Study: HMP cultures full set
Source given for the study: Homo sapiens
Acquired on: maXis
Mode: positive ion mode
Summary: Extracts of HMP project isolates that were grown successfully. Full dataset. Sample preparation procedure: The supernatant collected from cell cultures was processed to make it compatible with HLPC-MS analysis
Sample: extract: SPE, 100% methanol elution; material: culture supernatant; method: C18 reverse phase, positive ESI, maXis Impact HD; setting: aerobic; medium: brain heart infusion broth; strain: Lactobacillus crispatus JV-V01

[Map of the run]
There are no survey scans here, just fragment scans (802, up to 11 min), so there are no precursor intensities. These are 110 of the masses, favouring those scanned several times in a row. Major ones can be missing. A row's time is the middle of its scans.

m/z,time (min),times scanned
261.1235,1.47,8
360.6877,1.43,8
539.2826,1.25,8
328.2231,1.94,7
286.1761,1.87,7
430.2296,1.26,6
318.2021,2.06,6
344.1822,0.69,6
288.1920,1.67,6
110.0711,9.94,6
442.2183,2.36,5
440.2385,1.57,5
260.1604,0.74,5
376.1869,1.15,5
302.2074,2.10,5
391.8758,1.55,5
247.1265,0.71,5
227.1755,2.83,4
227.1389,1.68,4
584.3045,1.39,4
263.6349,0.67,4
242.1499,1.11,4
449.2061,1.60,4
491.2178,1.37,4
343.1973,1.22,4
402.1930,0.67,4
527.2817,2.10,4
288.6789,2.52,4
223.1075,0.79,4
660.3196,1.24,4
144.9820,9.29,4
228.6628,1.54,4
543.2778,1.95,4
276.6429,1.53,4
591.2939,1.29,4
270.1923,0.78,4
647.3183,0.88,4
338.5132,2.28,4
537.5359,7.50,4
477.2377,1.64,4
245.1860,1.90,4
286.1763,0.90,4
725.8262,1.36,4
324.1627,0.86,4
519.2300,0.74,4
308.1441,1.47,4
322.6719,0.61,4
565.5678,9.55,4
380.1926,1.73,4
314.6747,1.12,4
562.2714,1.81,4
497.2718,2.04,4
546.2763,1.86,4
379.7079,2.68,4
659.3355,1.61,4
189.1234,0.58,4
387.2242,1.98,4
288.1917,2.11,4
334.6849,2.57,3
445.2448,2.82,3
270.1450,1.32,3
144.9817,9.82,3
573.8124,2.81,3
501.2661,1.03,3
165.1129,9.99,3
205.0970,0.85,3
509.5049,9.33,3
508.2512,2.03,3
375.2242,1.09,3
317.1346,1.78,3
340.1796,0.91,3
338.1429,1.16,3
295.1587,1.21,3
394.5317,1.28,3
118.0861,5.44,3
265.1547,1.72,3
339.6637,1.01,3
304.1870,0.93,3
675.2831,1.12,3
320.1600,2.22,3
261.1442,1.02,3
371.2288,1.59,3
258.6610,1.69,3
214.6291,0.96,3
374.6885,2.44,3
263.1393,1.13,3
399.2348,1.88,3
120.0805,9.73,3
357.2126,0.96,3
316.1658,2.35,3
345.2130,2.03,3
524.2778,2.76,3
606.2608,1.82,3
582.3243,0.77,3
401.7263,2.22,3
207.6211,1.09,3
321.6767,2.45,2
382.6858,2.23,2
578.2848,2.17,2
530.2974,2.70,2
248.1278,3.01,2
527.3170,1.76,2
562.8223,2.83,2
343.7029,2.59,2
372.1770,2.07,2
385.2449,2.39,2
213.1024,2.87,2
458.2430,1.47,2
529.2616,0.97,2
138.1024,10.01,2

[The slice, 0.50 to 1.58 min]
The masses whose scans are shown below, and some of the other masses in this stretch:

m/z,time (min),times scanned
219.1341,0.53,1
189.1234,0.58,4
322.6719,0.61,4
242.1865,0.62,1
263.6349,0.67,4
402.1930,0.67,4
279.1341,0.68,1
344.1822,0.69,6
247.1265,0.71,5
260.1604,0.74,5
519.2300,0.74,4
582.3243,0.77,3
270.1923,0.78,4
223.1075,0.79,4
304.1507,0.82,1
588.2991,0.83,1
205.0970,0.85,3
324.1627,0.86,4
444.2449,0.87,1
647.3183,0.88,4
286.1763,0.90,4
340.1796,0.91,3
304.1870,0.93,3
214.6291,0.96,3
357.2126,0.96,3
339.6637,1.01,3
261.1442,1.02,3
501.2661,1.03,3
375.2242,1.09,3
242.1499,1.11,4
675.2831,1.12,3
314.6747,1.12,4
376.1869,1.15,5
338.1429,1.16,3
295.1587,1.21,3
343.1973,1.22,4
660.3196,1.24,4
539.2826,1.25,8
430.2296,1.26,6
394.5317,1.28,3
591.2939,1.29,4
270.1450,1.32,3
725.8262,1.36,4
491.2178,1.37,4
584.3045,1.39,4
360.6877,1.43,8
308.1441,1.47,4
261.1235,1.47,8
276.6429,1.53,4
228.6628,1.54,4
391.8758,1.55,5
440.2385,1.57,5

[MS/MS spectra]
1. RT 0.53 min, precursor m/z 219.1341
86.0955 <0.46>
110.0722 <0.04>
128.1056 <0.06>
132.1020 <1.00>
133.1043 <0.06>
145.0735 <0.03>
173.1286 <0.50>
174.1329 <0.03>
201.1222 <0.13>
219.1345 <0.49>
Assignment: Level 3: C9H18N2O4 | [M+H]+ | Serylleucine or isomer | CC(C)CC(NC(=O)C(N)CO)C(=O)O. Belongs to Organic acids and derivatives > Carboxylic acids and derivatives.
Peak assignments: 86.0955 C5H12N+; 132.1020 C6H14NO2+; 173.1286 C8H17N2O2+; 201.1222 C9H17N2O3+; 219.1345 C9H19N2O4+ precursor

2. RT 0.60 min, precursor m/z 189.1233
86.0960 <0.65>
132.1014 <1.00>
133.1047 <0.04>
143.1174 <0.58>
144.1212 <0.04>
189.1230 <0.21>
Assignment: The ion is C8H17N2O3+. Confidence 1.00. Class: Carboxylic acids and derivatives.
Peak assignments: 86.0960 C5H12N+; 132.1014 C6H14NO2+; 143.1174 C7H15N2O+; 189.1230 C8H17N2O3+ precursor

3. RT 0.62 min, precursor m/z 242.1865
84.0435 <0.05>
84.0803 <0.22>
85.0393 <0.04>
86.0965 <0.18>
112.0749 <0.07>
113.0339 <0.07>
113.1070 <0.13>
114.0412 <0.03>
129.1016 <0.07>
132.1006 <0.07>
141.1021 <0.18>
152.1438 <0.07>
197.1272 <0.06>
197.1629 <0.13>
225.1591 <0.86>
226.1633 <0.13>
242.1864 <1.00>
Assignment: Likely formula C12H23N3O2 ([M+H]+, ion C12H24N3O2+). Confidence 0.73.
Possible structures for C12H23N3O2 [M+H]+ (probability): 3-(4-aminobutyl)-6-(2-methylpropyl)piperazine-2,5-dione, CC(C)CC1NC(=O)C(CCCCN)NC1=O: 40%; 3-(4-aminobutyl)-6-[(2S)-butan-2-yl]piperazine-2,5-dione, CCC(C)C1NC(=O)C(CCCCN)NC1=O (in silico): 10%; not listed: 50%
Peak assignments: 84.0435 C4H6NO+; 84.0803 C5H10N+; 85.0393 C3H5N2O+; 86.0965 C5H12N+; 112.0749 C6H10NO+; 113.0339 C4H5N2O2+; 113.1070 C6H13N2+; 129.1016 C6H13N2O+; 132.1006 C6H14NO2+; 141.1021 C7H13N2O+; 152.1438 C10H18N+; 197.1272 C10H17N2O2+; 197.1629 C11H21N2O+; 225.1591 C12H21N2O2+; 242.1864 C12H24N3O2+ precursor

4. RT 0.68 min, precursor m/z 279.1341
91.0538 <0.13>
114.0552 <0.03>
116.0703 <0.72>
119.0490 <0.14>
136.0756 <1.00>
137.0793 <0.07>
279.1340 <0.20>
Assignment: tyrosyl-proline, C14H18N2O4, [M+H]+, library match (level 2). SMILES NC(Cc1ccc(O)cc1)C(=O)N1CCCC1C(=O)O A positional isomer or stereoisomer could give the same spectrum. Class: Organic acids and derivatives > Carboxylic acids and derivatives.
Peak assignments: 91.0538 C7H7+ benzyl/tropylium; 114.0552 C5H8NO2+ (piece *N1CCCC1C(=O)O); 116.0703 C5H10NO2+ (piece *N1CCCC1C(=O)O); 119.0490 C8H7O+; 136.0756 C8H10NO+ tyrosine immonium; 279.1340 C14H19N2O4+ precursor

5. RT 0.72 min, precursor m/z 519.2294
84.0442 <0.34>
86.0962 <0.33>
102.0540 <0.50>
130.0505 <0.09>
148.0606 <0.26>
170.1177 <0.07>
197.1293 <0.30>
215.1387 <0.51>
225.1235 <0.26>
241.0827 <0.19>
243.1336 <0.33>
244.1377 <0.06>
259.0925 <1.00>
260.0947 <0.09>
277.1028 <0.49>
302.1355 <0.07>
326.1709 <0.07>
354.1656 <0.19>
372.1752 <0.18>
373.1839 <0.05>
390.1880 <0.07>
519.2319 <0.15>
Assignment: Likely formula C21H34N4O11 ([M+H]+, ion C21H35N4O11+). Confidence 0.99. Class: Polypeptides.
Possible structures for C21H34N4O11 [M+H]+ (probability): CC(C)CC(NC(=O)C(N)CCC(=O)O)C(=O)NC(CCC(=O)O)C(=O)NC(CCC(=O)O)C(=O)O (in silico): 15%; not listed: 85%
Peak assignments: 84.0442 C4H6NO+; 86.0962 C5H12N+; 102.0540 C4H8NO2+; 130.0505 C5H8NO3+; 148.0606 C5H10NO4+; 170.1177 C9H16NO2+; 215.1387 C10H19N2O3+; 225.1235 C11H17N2O3+; 241.0827 C10H13N2O5+; 243.1336 C11H19N2O4+; 259.0925 C10H15N2O6+; 277.1028 C10H17N2O7+; 326.1709 C15H24N3O5+; 354.1656 C16H24N3O6+; 372.1752 C16H26N3O7+; 519.2319 C21H35N4O11+ precursor

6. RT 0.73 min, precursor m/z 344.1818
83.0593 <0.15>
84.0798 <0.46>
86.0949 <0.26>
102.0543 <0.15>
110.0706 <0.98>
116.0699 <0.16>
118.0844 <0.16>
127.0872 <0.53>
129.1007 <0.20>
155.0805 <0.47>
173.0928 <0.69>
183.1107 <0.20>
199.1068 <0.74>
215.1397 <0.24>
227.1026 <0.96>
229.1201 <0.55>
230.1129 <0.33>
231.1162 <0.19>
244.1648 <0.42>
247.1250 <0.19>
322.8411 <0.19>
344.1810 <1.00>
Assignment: Likely formula C15H25N3O6 ([M+H]+, ion C15H26N3O6+). Confidence 0.90.
Peak assignments: 83.0593 C4H7N2+; 84.0798 C5H10N+; 86.0949 C5H12N+; 102.0543 C4H8NO2+; 110.0706 C5H8N3+; 116.0699 C5H10NO2+; 127.0872 C6H11N2O+; 129.1007 C6H13N2O+; 155.0805 C7H11N2O2+; 173.0928 C10H11N3+•; 183.1107 C9H15N2O2+; 199.1068 C9H15N2O3+; 215.1397 C10H19N2O3+; 227.1026 C10H15N2O4+; 229.1201 C13H15N3O+•; 230.1129 C9H16N3O4+; 244.1648 C11H22N3O3+; 344.1810 C15H26N3O6+ precursor

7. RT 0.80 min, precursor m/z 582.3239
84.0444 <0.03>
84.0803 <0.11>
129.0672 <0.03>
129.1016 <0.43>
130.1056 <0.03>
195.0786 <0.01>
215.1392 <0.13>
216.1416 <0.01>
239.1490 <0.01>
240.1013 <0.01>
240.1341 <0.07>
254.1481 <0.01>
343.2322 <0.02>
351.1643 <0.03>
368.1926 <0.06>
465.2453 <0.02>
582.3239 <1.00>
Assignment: Likely formula C26H43N7O8 ([M+H]+, ion C26H44N7O8+). Confidence 0.99. Class: Polypeptides.
Peak assignments: 84.0444 C4H6NO+; 84.0803 C5H10N+; 129.1016 C6H13N2O+; 215.1392 C10H19N2O3+; 240.1341 C11H18N3O3+; 343.2322 C16H31N4O4+; 351.1643 C16H23N4O5+; 368.1926 C16H26N5O5+; 582.3239 C26H44N7O8+ precursor

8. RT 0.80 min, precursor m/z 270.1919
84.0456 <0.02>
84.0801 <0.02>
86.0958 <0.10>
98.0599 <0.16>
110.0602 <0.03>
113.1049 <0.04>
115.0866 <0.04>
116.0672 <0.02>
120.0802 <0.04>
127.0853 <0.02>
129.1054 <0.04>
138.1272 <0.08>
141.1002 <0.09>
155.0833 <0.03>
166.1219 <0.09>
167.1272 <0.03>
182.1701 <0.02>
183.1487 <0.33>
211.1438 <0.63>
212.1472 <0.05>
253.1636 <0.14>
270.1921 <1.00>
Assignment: Likely formula C12H23N5O2 ([M+H]+, ion C12H24N5O2+). Confidence 0.95. Class: Carboxylic acids and derivatives.
Possible structures for C12H23N5O2 [M+H]+ (probability): cyclo(L-Leu-Arg), CC(C)CC1NC(=O)C(CCCNC(=N)N)NC1=O: 44%; CCC(C)C1NC(=O)C(CCCNC(=N)N)NC1=O (in silico): 7%; not listed: 49%
Peak assignments: 86.0958 C5H12N+; 98.0599 C5H8NO+; 110.0602 C6H8NO+; 115.0866 C5H11N2O+; 138.1272 C9H16N+; 166.1219 C10H16NO+; 183.1487 C10H19N2O+; 211.1438 C11H19N2O2+; 253.1636 C12H21N4O2+; 270.1921 C12H24N5O2+ precursor

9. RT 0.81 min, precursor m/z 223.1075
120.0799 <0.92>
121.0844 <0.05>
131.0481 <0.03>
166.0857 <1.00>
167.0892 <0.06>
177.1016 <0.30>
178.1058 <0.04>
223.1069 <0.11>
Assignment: Glycyl-L-phenylalanine, C11H14N2O3, [M+H]+, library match (level 2). SMILES NCC(=O)NC(Cc1ccccc1)C(=O)O. (Organic acids and derivatives > Carboxylic acids and derivatives).
Peak assignments: 131.0481 C9H7O+; 166.0857 C9H12NO2+ (piece *NC(Cc1ccccc1)C(=O)O); 177.1016 C10H13N2O+; 223.1069 C11H15N2O3+ precursor

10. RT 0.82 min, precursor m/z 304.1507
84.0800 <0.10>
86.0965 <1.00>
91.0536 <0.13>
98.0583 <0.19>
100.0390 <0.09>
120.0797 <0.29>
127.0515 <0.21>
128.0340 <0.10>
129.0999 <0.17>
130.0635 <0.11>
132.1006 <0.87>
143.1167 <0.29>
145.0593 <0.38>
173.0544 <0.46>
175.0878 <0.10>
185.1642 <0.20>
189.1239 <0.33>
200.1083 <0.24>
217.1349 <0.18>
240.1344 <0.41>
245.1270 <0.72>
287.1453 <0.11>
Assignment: Likely formula C12H21N3O6 ([M+H]+, ion C12H22N3O6+). Confidence 0.94.
Possible structures for C12H21N3O6 [M+H]+ (probability): Asp-Gly-Leu, CC(C)CC(NC(=O)CNC(=O)C(N)CC(=O)O)C(=O)O: 16%; Asp-Gly-Ile, CCC(C)C(NC(=O)CNC(=O)C(N)CC(=O)O)C(=O)O: 9%; not listed: 75%
Peak assignments: 84.0800 C5H10N+; 86.0965 C5H12N+; 91.0536 C7H7+; 100.0390 C4H6NO2+; 128.0340 C5H6NO3+; 130.0635 C9H8N+; 132.1006 C6H14NO2+; 143.1167 C7H15N2O+; 145.0593 C5H9N2O3+; 173.0544 C6H9N2O4+; 185.1642 C10H21N2O+; 189.1239 C8H17N2O3+; 240.1344 C11H18N3O3+; 287.1453 C12H21N3O5+•

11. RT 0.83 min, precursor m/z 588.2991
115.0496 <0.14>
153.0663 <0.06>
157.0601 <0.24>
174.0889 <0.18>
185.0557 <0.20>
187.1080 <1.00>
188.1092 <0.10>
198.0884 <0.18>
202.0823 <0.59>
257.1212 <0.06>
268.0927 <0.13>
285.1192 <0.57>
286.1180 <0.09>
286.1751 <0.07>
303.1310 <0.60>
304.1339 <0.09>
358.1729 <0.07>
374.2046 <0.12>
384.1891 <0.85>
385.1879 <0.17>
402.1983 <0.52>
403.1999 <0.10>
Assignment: Likely formula C24H41N7O10 ([M+H]+, ion C24H42N7O10+). Confidence 0.93. Class: Carboxylic acids and derivatives.
Peak assignments: 115.0496 C4H7N2O2+; 153.0663 C7H9N2O2+; 157.0601 C6H9N2O3+; 187.1080 C8H15N2O3+; 285.1192 C11H17N4O5+; 286.1180 C15H16N3O3+; 358.1729 C14H24N5O6+

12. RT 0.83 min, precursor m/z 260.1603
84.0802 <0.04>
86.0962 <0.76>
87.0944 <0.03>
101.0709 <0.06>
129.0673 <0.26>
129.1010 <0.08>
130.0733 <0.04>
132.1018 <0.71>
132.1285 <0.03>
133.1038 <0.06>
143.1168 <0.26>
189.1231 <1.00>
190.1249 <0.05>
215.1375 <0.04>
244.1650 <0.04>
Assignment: Likely formula C11H21N3O4 ([M+H]+, ion C11H22N3O4+). Confidence 0.97. Class: Polypeptides.
Possible structures for C11H21N3O4 [M+H]+ (probability): Ala-Gly-Leu, CC(C)CC(NC(=O)CNC(=O)C(C)N)C(=O)O: 45%; Ala-Gly-Ile, CCC(C)C(NC(=O)CNC(=O)C(C)N)C(=O)O: 7%; not listed: 48%
Peak assignments: 86.0962 C5H12N+; 101.0709 C4H9N2O+; 129.1010 C6H13N2O+; 132.1018 C6H14NO2+; 143.1168 C7H15N2O+; 189.1231 C8H17N2O3+

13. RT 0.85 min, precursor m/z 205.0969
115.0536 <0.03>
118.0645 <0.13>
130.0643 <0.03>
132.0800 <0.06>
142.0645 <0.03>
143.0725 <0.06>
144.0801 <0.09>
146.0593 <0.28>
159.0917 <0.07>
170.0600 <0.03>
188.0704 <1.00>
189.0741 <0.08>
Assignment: Neutral formula C11H12N2O2 ([M+H]+); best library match Tryptophan, SMILES [nH]1cc(CC(N)C(=O)O)c2ccccc12. Could also be O=C(O)CNCc1c[nH]c2ccccc12. Compound class: Organoheterocyclic compounds / Indoles and derivatives.
Peak assignments: 115.0536 C9H7+; 118.0645 C8H8N+; 130.0643 C9H8N+; 132.0800 C9H10N+; 142.0645 C10H8N+; 144.0801 C10H10N+; 146.0593 C9H8NO+; 159.0917 C10H11N2+; 170.0600 C11H8NO+; 188.0704 C11H10NO2+

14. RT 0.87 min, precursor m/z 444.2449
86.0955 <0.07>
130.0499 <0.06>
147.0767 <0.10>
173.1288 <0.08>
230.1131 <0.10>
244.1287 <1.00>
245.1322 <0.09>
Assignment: Likely formula C19H33N5O7 ([M+H]+, ion C19H34N5O7+). Confidence 0.98.
Possible structures for C19H33N5O7 [M+H]+ (probability): CCC(C)C(NC(=O)C(N)CO)C(=O)N1CCCC1C(=O)NC(CCC(N)=O)C(=O)O (in silico): 13%; CC(C)CC(NC(=O)C(N)CO)C(=O)N1CCCC1C(=O)NC(CCC(N)=O)C(=O)O (in silico): 6%; not listed: 81%
Peak assignments: 86.0955 C5H12N+; 130.0499 C5H8NO3+; 147.0767 C5H11N2O3+; 173.1288 C8H17N2O2+; 230.1131 C9H16N3O4+; 244.1287 C10H18N3O4+

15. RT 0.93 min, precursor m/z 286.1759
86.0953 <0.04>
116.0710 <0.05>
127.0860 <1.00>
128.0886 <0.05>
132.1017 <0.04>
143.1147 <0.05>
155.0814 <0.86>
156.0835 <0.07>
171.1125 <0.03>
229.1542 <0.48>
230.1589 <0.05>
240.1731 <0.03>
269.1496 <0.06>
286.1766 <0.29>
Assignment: The ion is C13H24N3O4+. Confidence 1.00. Class: Polypeptides.
Peak assignments: 116.0710 C5H10NO2+; 127.0860 C6H11N2O+; 132.1017 C6H14NO2+; 155.0814 C7H11N2O2+; 229.1542 C11H21N2O3+; 269.1496 C13H21N2O4+; 286.1766 C13H24N3O4+ precursor

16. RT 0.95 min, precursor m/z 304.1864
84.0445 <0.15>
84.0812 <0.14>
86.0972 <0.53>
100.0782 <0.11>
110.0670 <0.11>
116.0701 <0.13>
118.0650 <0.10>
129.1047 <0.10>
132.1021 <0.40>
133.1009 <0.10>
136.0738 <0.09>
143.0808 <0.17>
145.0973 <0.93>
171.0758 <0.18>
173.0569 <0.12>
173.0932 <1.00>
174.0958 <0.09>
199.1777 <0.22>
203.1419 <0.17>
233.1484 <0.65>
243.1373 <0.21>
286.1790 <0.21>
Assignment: Likely formula C13H25N3O5 ([M+H]+, ion C13H26N3O5+). Confidence 0.94.
Peak assignments: 84.0445 C4H6NO+; 84.0812 C5H10N+; 86.0972 C5H12N+; 116.0701 C5H10NO2+; 118.0650 C8H8N+; 132.1021 C6H14NO2+; 133.1009 C10H13+; 143.0808 C6H11N2O2+; 145.0973 C6H13N2O2+; 171.0758 C7H11N2O3+; 173.0932 C10H11N3+•; 203.1419 C12H17N3+•; 233.1484 C10H21N2O4+

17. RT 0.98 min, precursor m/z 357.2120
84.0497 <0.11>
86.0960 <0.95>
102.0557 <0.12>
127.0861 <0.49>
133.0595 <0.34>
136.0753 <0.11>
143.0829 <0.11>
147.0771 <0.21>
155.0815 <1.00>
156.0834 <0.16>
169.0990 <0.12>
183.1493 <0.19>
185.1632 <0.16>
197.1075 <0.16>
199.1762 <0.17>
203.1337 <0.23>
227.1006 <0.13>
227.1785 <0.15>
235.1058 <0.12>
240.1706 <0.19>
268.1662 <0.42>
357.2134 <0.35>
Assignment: Likely formula C16H28N4O5 ([M+H]+, ion C16H29N4O5+). Confidence 0.91. Class: Polypeptides.
Possible structures for C16H28N4O5 [M+H]+ (probability): CC(C)CC(NC(=O)CNC(=O)C1CCCN1)C(=O)NC(C)C(=O)O (in silico): 12%; CCC(C)C(NC(=O)CNC(=O)C1CCCN1)C(=O)NC(C)C(=O)O (in silico): 7%; not listed: 81%
Peak assignments: 86.0960 C5H12N+; 102.0557 C4H8NO2+; 127.0861 C6H11N2O+; 133.0595 C4H9N2O3+; 136.0753 C8H10NO+; 147.0771 C5H11N2O3+; 155.0815 C7H11N2O2+; 183.1493 C10H19N2O+; 185.1632 C10H21N2O+; 197.1075 C13H13N2+; 227.1006 C10H15N2O4+; 240.1706 C12H22N3O2+; 357.2134 C16H29N4O5+ precursor

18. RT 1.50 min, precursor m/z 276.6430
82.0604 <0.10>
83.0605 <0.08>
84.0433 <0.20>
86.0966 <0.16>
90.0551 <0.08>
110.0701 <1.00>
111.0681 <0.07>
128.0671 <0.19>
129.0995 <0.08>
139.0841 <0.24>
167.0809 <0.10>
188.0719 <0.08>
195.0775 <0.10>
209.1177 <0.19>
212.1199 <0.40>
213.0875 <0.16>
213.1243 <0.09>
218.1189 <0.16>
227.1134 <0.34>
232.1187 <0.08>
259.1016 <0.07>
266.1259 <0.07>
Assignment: No confident match or formula.

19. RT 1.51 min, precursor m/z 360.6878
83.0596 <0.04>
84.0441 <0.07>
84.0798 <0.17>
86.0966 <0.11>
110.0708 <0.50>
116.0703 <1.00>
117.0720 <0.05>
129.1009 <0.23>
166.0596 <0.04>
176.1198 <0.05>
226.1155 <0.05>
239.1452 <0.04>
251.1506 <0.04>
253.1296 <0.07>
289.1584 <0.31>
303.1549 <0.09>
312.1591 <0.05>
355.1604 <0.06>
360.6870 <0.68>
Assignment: By mass alone: 116.0703 C5H10NO2+, 86.0966 C5H12N+, 84.0798 C5H10N+, 84.0441 C4H6NO+. Often a marker: 84.0798 (lysine or pipecolate immonium); isomers are possible.

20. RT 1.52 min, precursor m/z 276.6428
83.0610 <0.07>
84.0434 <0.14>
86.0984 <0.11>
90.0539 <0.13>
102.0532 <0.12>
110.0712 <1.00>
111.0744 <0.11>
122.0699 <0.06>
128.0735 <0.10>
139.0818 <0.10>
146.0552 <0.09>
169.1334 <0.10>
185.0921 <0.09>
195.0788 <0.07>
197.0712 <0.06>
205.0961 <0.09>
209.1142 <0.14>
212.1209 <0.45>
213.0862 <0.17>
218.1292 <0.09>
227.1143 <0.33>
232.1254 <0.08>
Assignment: No confident match or formula.

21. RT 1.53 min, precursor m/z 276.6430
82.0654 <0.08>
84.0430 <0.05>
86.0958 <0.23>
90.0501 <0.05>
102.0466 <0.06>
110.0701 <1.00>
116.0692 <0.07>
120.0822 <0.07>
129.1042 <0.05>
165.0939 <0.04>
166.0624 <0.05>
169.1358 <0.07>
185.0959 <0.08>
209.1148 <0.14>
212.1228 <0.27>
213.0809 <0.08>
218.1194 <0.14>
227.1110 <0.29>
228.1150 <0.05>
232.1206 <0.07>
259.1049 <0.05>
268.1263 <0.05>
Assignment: Unassigned.

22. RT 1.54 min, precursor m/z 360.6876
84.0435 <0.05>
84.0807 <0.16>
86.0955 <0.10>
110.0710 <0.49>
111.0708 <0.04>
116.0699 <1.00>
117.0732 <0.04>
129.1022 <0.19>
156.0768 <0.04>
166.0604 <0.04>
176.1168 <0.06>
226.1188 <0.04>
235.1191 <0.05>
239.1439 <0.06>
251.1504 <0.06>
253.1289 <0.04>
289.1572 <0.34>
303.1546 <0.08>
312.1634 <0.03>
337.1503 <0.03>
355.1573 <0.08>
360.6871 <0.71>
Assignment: By mass alone: 116.0699 C5H10NO2+, 86.0955 C5H12N+, 84.0807 C5H10N+. Often a marker: 84.0807 (lysine or pipecolate immonium); isomers are possible.

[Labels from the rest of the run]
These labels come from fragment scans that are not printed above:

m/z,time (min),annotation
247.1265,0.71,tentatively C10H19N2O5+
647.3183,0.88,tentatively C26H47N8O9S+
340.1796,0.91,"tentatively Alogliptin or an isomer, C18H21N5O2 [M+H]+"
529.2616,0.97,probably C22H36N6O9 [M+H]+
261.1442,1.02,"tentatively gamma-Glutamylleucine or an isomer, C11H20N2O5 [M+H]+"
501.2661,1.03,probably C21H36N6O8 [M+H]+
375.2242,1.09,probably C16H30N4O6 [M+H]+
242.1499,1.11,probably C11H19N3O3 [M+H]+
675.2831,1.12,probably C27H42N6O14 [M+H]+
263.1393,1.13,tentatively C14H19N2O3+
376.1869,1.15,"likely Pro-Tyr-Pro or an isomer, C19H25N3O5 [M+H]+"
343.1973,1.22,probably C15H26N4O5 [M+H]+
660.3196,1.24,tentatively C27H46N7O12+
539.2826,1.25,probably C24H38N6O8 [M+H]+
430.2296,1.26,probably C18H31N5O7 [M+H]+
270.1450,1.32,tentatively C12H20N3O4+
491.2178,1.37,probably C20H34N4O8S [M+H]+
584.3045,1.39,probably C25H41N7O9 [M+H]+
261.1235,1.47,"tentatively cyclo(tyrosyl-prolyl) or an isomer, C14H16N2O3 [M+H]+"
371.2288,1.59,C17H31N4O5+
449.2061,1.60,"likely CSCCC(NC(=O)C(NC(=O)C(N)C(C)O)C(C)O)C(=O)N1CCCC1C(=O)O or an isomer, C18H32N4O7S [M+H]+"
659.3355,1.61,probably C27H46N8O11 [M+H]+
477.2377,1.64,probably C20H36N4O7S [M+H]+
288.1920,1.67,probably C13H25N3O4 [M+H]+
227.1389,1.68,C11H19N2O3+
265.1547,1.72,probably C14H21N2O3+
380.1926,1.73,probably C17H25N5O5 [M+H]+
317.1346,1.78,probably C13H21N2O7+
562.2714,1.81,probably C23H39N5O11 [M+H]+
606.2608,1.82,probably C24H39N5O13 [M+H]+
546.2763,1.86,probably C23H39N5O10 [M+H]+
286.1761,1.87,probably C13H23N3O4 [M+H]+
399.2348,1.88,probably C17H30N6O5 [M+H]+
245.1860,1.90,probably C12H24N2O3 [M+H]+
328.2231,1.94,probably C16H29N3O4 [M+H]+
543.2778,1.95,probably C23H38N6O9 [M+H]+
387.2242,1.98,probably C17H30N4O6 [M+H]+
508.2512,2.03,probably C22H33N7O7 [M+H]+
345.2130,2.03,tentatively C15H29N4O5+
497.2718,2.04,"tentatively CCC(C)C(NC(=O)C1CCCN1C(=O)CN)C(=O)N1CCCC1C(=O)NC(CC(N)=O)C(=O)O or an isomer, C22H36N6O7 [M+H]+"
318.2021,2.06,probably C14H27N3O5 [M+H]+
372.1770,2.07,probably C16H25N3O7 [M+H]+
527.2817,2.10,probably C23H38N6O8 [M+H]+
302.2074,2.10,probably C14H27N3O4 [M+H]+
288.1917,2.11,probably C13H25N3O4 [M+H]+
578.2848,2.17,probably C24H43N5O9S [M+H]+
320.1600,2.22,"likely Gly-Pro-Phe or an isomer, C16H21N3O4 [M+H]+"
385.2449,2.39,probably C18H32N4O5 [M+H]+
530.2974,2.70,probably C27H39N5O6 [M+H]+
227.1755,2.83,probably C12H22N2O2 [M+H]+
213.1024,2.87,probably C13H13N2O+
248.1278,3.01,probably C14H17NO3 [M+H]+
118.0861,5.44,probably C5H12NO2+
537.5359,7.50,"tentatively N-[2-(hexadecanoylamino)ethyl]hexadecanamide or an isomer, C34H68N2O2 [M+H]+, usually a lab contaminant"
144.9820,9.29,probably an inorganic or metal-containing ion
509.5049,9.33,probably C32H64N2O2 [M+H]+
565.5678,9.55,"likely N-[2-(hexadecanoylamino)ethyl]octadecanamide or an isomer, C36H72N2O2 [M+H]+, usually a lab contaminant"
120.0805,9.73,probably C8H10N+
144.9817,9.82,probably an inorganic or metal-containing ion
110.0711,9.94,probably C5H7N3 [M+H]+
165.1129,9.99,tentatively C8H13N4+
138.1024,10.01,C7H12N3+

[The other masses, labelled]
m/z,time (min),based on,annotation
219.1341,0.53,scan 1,"tentatively Serylleucine or an isomer, C9H18N2O4 [M+H]+"
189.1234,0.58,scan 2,C8H17N2O3+
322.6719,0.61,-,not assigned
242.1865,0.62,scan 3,probably C12H23N3O2 [M+H]+
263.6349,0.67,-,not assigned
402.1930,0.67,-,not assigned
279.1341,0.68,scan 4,"putatively tyrosyl-proline, C14H18N2O4 [M+H]+"
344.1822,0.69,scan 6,probably C15H25N3O6 [M+H]+
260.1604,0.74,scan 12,probably C11H21N3O4 [M+H]+
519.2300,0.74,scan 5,probably C21H34N4O11 [M+H]+
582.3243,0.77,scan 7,probably C26H43N7O8 [M+H]+
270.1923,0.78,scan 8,probably C12H23N5O2 [M+H]+
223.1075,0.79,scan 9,"putatively Glycyl-L-phenylalanine, C11H14N2O3 [M+H]+"
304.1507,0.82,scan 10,probably C12H21N3O6 [M+H]+
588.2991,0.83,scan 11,probably C24H41N7O10 [M+H]+
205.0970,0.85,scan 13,"putatively Tryptophan or an isomer, C11H12N2O2 [M+H]+"
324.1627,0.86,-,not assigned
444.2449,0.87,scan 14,probably C19H33N5O7 [M+H]+
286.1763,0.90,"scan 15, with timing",probably [M+H-H2O]+ of the molecule that gives 304.1870 (C13H25N3O5)
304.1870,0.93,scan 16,probably C13H25N3O5 [M+H]+
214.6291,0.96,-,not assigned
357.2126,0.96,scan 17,probably C16H28N4O5 [M+H]+
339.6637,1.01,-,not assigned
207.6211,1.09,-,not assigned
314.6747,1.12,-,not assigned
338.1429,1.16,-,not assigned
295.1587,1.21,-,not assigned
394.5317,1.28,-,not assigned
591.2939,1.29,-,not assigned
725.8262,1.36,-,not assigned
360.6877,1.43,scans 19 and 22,not assigned
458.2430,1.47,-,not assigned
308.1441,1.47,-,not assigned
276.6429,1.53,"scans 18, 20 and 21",not assigned
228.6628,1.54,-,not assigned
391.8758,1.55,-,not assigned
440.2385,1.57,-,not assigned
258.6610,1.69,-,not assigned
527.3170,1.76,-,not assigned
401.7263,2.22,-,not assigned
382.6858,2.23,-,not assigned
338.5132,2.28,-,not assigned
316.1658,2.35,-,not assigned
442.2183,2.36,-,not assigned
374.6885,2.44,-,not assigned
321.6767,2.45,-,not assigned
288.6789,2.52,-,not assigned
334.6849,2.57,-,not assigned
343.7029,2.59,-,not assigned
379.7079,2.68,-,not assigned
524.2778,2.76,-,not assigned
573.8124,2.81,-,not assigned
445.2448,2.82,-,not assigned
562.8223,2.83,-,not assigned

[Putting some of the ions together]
- At 0.93 min, 2 masses probably come from one molecule, C13H25N3O5: 304.1870 [M+H]+ and 286.1763 [M+H-H2O]+.